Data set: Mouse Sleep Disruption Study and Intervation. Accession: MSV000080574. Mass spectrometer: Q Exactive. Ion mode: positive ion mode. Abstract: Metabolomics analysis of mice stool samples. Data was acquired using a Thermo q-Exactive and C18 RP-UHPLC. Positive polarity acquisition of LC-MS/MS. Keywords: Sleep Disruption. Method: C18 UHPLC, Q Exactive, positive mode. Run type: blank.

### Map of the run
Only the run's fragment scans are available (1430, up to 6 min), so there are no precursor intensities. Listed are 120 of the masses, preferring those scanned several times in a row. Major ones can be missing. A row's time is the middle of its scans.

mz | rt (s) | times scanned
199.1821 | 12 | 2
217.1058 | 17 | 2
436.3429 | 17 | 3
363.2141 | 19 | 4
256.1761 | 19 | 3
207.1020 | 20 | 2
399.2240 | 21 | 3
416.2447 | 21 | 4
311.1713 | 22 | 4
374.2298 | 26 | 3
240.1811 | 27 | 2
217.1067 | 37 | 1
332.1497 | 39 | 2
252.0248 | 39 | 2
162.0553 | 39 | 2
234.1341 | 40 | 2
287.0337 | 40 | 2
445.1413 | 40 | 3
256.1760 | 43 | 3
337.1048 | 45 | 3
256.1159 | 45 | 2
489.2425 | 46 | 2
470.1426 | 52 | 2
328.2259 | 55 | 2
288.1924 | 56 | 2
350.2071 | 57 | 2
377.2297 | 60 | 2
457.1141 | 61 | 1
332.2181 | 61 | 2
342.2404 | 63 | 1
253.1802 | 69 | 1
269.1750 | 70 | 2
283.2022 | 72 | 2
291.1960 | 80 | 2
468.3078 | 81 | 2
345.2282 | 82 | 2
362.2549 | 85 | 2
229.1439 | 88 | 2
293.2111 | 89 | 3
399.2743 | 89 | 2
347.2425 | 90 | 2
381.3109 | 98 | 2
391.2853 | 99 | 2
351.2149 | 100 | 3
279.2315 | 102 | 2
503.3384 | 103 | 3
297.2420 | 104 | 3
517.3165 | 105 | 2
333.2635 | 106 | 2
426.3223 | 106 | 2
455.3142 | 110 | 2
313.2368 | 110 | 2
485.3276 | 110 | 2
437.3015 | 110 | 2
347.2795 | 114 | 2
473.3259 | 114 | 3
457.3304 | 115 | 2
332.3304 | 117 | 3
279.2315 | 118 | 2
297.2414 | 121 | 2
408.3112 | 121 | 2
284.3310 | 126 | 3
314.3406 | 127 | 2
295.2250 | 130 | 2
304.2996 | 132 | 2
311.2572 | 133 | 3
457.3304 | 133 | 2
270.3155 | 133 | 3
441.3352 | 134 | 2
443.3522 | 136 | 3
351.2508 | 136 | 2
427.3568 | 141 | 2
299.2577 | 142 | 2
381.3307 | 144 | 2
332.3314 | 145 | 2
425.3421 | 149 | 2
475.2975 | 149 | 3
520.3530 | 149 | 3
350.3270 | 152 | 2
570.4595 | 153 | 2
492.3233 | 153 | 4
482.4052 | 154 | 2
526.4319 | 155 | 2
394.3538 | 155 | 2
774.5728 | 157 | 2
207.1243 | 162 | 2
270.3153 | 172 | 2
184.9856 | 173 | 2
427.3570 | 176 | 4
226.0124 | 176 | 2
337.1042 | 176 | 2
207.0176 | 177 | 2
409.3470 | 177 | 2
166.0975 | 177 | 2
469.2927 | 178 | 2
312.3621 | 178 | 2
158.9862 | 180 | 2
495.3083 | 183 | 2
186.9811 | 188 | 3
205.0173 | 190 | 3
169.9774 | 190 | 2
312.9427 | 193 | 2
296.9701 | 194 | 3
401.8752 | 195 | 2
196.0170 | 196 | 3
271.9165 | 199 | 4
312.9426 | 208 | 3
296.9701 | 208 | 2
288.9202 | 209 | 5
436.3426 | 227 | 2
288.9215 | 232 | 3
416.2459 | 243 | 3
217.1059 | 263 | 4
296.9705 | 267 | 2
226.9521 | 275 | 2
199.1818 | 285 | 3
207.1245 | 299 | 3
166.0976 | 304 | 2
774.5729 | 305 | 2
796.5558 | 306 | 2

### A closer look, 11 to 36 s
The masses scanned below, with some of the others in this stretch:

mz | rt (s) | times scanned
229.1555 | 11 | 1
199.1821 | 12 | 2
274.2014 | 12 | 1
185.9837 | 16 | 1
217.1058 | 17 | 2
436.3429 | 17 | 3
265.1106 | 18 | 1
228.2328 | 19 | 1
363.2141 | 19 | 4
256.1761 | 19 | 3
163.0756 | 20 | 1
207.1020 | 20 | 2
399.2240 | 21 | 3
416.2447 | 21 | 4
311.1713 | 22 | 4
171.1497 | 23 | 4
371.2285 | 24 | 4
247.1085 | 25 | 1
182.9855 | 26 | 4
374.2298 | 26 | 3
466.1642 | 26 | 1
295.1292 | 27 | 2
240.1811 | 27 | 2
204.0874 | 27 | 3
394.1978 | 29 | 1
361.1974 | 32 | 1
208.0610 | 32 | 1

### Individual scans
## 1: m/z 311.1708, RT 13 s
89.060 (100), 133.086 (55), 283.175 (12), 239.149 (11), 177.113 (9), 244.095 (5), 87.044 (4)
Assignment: [M+H]+ of C13H26O8; best candidate, uncertain: O=COCCOCCOCCOCCOCCOCCO.
Ranked candidates for C13H26O8 [M+H]+:
O=COCCOCCOCCOCCOCCOCCO 57%
none of these 43%
Annotated peaks:
m/z 283.175 C12H27O7+ (CO lost)
m/z 239.149 C10H23O6+ (C3H4O2 lost)
m/z 177.113 C8H17O4+ (C5H10O4 lost)
m/z 133.086 C6H13O3+ (C7H14O5 lost)
m/z 89.060 C4H9O2+
m/z 87.044 C4H7O2+

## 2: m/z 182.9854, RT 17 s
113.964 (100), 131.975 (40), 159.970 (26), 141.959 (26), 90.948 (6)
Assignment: Reads as inorganic or metal-containing ion.

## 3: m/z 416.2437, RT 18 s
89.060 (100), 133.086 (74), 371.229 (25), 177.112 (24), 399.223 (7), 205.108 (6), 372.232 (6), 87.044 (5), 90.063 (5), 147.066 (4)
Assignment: Tentative composition C24H34NO5+. The call may need more than this one scan.
Annotated peaks:
m/z 205.108 C9H17O5+
m/z 147.066 C6H11O4+
m/z 87.044 C4H7O2+

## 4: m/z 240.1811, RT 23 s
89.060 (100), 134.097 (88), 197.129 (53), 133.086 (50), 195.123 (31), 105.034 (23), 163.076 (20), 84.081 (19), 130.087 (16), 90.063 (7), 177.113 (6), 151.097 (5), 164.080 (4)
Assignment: Composition C10H26NO5+; not identified further. This scan alone may not settle the call. Much of the strong signal is not assigned to this ion.

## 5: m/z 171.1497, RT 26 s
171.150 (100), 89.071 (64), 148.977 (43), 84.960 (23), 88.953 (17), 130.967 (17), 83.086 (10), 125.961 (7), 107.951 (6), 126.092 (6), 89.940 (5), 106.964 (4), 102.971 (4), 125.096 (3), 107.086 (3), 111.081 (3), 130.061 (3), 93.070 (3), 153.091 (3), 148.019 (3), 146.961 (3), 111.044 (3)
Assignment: Composition C9H19N2O+; not identified further. This scan alone may not settle the call.

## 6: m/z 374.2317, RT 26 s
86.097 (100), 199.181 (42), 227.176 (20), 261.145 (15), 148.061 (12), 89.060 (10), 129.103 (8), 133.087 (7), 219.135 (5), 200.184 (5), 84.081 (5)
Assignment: Tentatively Ile-Ile-Glu, CCC(C)C(N)C(=O)NC(C(=O)NC(CCC(=O)O)C(=O)O)C(C)CC or a related isomer (C17H31N3O6, [M+H]+).
Ranked candidates for C17H31N3O6 [M+H]+:
Ile-Ile-Glu, CCC(C)C(N)C(=O)NC(C(=O)NC(CCC(=O)O)C(=O)O)C(C)CC 16%
Leu-Leu-Glu, CC(C)CC(N)C(=O)NC(CC(C)C)C(=O)NC(CCC(=O)O)C(=O)O 10%
Ile-Leu-Glu, CCC(C)C(N)C(=O)NC(CC(C)C)C(=O)NC(CCC(=O)O)C(=O)O 7%
Leu-Ile-Glu, CCC(C)C(NC(=O)C(N)CC(C)C)C(=O)NC(CCC(=O)O)C(=O)O 5%
none of these 62%
Annotated peaks:
m/z 261.145 C11H21N2O5+ (C6H11NO lost)
m/z 227.176 C12H23N2O2+ (C5H9NO4 lost)
m/z 219.135 C9H19N2O4+ (C8H13NO2 lost)
m/z 199.181 C11H23N2O+ (C6H9NO5 lost)
m/z 148.061 C5H10NO4+
m/z 133.087 C6H13O3+
m/z 129.103 C6H13N2O+
m/z 89.060 C4H9O2+
m/z 86.097 C5H12N+
m/z 84.081 C5H10N+

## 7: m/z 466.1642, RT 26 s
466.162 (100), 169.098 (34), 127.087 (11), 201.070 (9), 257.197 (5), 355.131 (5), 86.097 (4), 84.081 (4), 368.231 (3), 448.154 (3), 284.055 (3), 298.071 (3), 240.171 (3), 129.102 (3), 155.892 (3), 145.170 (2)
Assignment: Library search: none. No confident formula. Low-mass fragments fit 145.170 C8H21N2+, 86.097 C5H12N+, 84.081 C5H10N+.

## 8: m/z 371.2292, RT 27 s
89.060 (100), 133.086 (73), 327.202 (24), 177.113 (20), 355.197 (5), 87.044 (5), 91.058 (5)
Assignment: Octaethylene glycol, OCCOCCOCCOCCOCCOCCOCCOCCO; C16H34O9, [M+H]+. No standard was run. Likely class: Organooxygen compounds.
Ranked candidates for C16H34O9 [M+H]+:
Octaethylene glycol, OCCOCCOCCOCCOCCOCCOCCOCCO 91%
none of these 9%
Annotated peaks:
m/z 355.197 C15H31O9+ (CH4 lost)
m/z 327.202 C14H31O8+ (C2H4O lost)
m/z 177.113 C8H17O4+ (C8H18O5 lost)
m/z 133.086 C6H13O3+
m/z 89.060 C4H9O2+
m/z 87.044 C4H7O2+

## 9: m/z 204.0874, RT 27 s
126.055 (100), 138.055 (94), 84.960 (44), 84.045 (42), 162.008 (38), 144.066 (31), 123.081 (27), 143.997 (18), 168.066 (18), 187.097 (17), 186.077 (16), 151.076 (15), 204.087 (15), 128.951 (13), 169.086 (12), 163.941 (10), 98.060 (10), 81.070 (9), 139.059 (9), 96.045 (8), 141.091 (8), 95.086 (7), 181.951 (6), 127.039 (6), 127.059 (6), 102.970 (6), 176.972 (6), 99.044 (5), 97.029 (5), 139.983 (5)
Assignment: Tentatively N-acetylglucosamine, CC(=O)NC1C(O)OC(CO)C(O)C1O or a related isomer (C8H15NO6, [M+H-H2O]+). Likely class: Organooxygen compounds.
Ranked candidates for C8H15NO6 [M+H-H2O]+:
N-acetylglucosamine, CC(=O)NC1C(O)OC(CO)C(O)C1O 16%
N-Acetyl-D-Mannosamine, CC(=O)NC(C=O)C(O)C(O)C(O)CO 6%
none of these 78%
Annotated peaks:
m/z 204.087 C8H14NO5+ (precursor)
m/z 186.077 C8H12NO4+ (H2O lost)
m/z 168.066 C8H10NO3+ (2 H2O lost)
m/z 144.066 C6H10NO3+ (C2H4O2 lost)
m/z 138.055 C7H8NO2+
m/z 127.039 C6H7O3+ (C2H7NO2 lost)
m/z 126.055 C6H8NO2+ (C2H6O3 lost)
m/z 99.044 C5H7O2+ (C3H7NO3 lost)
m/z 98.060 C5H8NO+ (C3H6O4 lost)
m/z 97.029 C5H5O2+ (C3H9NO3 lost)
m/z 96.045 C5H6NO+ (C3H8O4 lost)
m/z 95.086 C7H11+ (CH3NO5 lost)
m/z 84.045 C4H6NO+ (C4H8O4 lost)
m/z 81.070 C6H9+ (C2H5NO5 lost)

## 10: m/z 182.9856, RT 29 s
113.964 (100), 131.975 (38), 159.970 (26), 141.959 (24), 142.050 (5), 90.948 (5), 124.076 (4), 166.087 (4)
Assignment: Reads as inorganic or metal-containing ion.

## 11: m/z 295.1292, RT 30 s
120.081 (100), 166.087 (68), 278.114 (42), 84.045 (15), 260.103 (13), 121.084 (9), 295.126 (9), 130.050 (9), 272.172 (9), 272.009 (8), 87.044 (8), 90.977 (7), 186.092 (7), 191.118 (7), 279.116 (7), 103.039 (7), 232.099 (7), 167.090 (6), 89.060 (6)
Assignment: Tentatively Glutamylphenylalanine, NC(CCC(=O)NC(Cc1ccccc1)C(=O)O)C(=O)O or a related isomer (C14H18N2O5, [M+H]+).
Annotated peaks:
m/z 295.126 C14H19N2O5+ (precursor)
m/z 232.099 C13H14NO3+ (CH5NO2 lost)
m/z 191.118 C11H15N2O+ (C3H4O4 lost)
m/z 186.092 C12H12NO+ (C2H7NO4 lost)
m/z 166.087 C9H12NO2+ (C5H7NO3 lost)
m/z 130.050 C5H8NO3+ (C9H11NO2 lost)
m/z 120.081 C8H10N+ (C6H9NO5 lost)
m/z 103.039 C4H7O3+ (C10H12N2O2 lost)
m/z 89.060 C4H9O2+
m/z 87.044 C4H7O2+
m/z 84.045 C4H6NO+

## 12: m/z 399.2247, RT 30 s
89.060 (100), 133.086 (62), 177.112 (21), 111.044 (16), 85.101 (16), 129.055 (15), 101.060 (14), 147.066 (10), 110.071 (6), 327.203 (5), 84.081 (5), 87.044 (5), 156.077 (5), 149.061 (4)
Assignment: Likely formula C17H34O10 ([M+H]+, ion C17H35O10+).
Ranked candidates for C17H34O10 [M+H]+:
O=COCCOCCOCCOCCOCCOCCOCCOCCO (in silico) 18%
O=C(O)CCOCCOCCOCCOCCOCCOCCOCCO 9%
none of these 73%
Annotated peaks:
m/z 327.203 C14H31O8+ (C3H4O2 lost)
m/z 177.112 C8H17O4+
m/z 149.061 C9H9O2+
m/z 147.066 C6H11O4+
m/z 133.086 C6H13O3+
m/z 129.055 C6H9O3+
m/z 111.044 C6H7O2+
m/z 101.060 C5H9O2+
m/z 89.060 C4H9O2+
m/z 87.044 C4H7O2+
m/z 85.101 C6H13+

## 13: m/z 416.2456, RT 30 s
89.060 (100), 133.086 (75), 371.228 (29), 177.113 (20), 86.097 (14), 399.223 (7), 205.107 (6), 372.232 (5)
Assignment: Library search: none. No confident formula. Low-mass fragments fit 89.060 C4H9O2+, 86.097 C5H12N+. Often a marker: 89.060 (polyethylene glycol unit); isomers are possible.

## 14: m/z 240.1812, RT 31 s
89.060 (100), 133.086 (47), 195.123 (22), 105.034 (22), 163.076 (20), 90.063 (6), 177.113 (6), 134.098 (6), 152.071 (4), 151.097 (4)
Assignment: Tentative composition C10H26NO5+.
Ranked candidates for C10H22O5 [M+NH4]+:
3,6,9,12-Tetraoxatetradecan-1-ol, CCOCCOCCOCCOCCO 26%
Tetraglyme, COCCOCCOCCOCCOC 5%
none of these 69%
Annotated peaks:
m/z 195.123 C8H19O5+ (C2H7N lost)
m/z 177.113 C8H17O4+
m/z 151.097 C6H15O4+ (C4H11NO lost)
m/z 89.060 C4H9O2+

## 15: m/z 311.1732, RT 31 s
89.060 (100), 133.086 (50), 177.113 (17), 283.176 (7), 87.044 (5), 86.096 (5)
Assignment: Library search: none. No confident formula. Low-mass fragments fit 89.060 C4H9O2+, 87.044 C4H7O2+. Often a marker: 89.060 (polyethylene glycol unit); isomers are possible.

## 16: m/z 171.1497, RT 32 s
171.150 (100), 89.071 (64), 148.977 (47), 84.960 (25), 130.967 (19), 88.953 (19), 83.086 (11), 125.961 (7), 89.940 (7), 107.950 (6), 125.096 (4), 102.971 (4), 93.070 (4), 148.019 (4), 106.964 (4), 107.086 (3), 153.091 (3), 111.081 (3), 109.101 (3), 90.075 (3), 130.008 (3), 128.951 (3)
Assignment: Likely formula C9H18N2O ([M+H]+, ion C9H19N2O+).

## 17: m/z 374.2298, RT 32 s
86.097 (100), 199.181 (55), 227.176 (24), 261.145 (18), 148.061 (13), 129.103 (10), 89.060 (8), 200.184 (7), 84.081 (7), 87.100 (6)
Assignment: Tentatively Ile-Ile-Glu, CCC(C)C(N)C(=O)NC(C(=O)NC(CCC(=O)O)C(=O)O)C(C)CC or a related isomer (C17H31N3O6, [M+H]+).
Ranked candidates for C17H31N3O6 [M+H]+:
Ile-Ile-Glu, CCC(C)C(N)C(=O)NC(C(=O)NC(CCC(=O)O)C(=O)O)C(C)CC 16%
Leu-Leu-Glu, CC(C)CC(N)C(=O)NC(CC(C)C)C(=O)NC(CCC(=O)O)C(=O)O 10%
Ile-Leu-Glu, CCC(C)C(N)C(=O)NC(CC(C)C)C(=O)NC(CCC(=O)O)C(=O)O 7%
Leu-Ile-Glu, CCC(C)C(NC(=O)C(N)CC(C)C)C(=O)NC(CCC(=O)O)C(=O)O 5%
none of these 62%
Annotated peaks:
m/z 261.145 C11H21N2O5+ (C6H11NO lost)
m/z 227.176 C12H23N2O2+ (C5H9NO4 lost)
m/z 199.181 C11H23N2O+ (C6H9NO5 lost)
m/z 148.061 C5H10NO4+
m/z 129.103 C6H13N2O+
m/z 89.060 C4H9O2+
m/z 86.097 C5H12N+
m/z 84.081 C5H10N+

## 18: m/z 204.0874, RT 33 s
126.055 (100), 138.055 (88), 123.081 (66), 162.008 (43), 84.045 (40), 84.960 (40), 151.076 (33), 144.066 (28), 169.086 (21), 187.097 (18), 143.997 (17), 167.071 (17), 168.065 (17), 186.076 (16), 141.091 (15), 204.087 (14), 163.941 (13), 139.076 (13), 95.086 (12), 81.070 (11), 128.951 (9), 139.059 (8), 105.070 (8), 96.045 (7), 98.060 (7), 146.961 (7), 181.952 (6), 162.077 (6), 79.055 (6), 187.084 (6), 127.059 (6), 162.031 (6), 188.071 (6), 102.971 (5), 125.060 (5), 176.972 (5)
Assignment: Tentatively N-acetylglucosamine, CC(=O)NC1C(O)OC(CO)C(O)C1O or a related isomer (C8H15NO6, [M+H-H2O]+). Likely class: Organooxygen compounds.
Ranked candidates for C8H15NO6 [M+H-H2O]+:
N-acetylglucosamine, CC(=O)NC1C(O)OC(CO)C(O)C1O 16%
N-Acetyl-D-Mannosamine, CC(=O)NC(C=O)C(O)C(O)C(O)CO 6%
none of these 78%
Annotated peaks:
m/z 204.087 C8H14NO5+ (precursor)
m/z 186.076 C8H12NO4+ (H2O lost)
m/z 168.065 C8H10NO3+ (2 H2O lost)
m/z 162.077 C6H12NO4+ (C2H2O lost)
m/z 144.066 C6H10NO3+ (C2H4O2 lost)
m/z 138.055 C7H8NO2+
m/z 126.055 C6H8NO2+ (C2H6O3 lost)
m/z 125.060 C7H9O2+ (CH5NO3 lost)
m/z 98.060 C5H8NO+ (C3H6O4 lost)
m/z 96.045 C5H6NO+ (C3H8O4 lost)
m/z 95.086 C7H11+ (CH3NO5 lost)
m/z 84.045 C4H6NO+ (C4H8O4 lost)
m/z 81.070 C6H9+ (C2H5NO5 lost)
m/z 79.055 C6H7+ (C2H7NO5 lost)

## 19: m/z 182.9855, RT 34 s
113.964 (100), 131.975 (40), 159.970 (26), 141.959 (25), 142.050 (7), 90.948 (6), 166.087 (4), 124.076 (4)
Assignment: Reads as inorganic or metal-containing ion.

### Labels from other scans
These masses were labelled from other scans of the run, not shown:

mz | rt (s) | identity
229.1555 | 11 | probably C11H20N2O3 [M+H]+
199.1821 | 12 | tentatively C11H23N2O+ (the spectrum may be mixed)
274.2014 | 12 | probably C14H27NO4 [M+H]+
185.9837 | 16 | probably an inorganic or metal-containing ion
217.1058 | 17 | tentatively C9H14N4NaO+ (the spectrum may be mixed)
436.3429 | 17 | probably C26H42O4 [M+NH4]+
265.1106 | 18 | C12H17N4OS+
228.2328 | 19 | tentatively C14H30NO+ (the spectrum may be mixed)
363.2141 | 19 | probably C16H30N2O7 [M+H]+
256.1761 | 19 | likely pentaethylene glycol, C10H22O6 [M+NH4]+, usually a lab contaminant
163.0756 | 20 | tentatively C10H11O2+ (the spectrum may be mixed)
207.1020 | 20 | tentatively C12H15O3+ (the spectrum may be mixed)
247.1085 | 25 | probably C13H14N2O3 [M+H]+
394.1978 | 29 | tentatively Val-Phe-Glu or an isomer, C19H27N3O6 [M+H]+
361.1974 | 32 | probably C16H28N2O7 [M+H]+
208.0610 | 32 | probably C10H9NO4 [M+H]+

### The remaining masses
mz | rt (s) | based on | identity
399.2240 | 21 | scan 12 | probably C17H34O10 [M+H]+
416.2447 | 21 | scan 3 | tentatively C24H34NO5+
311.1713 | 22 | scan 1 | tentatively O=COCCOCCOCCOCCOCCOCCO, C13H26O8 [M+H]+, usually a lab contaminant
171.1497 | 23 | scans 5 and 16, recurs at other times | probably C9H18N2O [M+H]+ (perhaps background, or a peak's tail)
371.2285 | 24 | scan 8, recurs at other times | Octaethylene glycol, C16H34O9 [M+H]+, usually a lab contaminant (perhaps background, or a peak's tail)
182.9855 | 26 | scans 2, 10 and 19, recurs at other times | probably an inorganic or metal-containing ion (perhaps background, or a peak's tail)
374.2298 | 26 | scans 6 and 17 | tentatively Ile-Ile-Glu or an isomer, C17H31N3O6 [M+H]+
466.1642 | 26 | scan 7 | unknown
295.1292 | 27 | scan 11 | tentatively Glutamylphenylalanine or an isomer, C14H18N2O5 [M+H]+
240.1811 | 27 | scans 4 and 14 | probably C10H26NO5+ (the spectrum may be mixed)
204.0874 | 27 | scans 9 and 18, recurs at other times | tentatively N-acetylglucosamine or an isomer, C8H15NO6 [M+H-H2O]+ (perhaps background, or a peak's tail)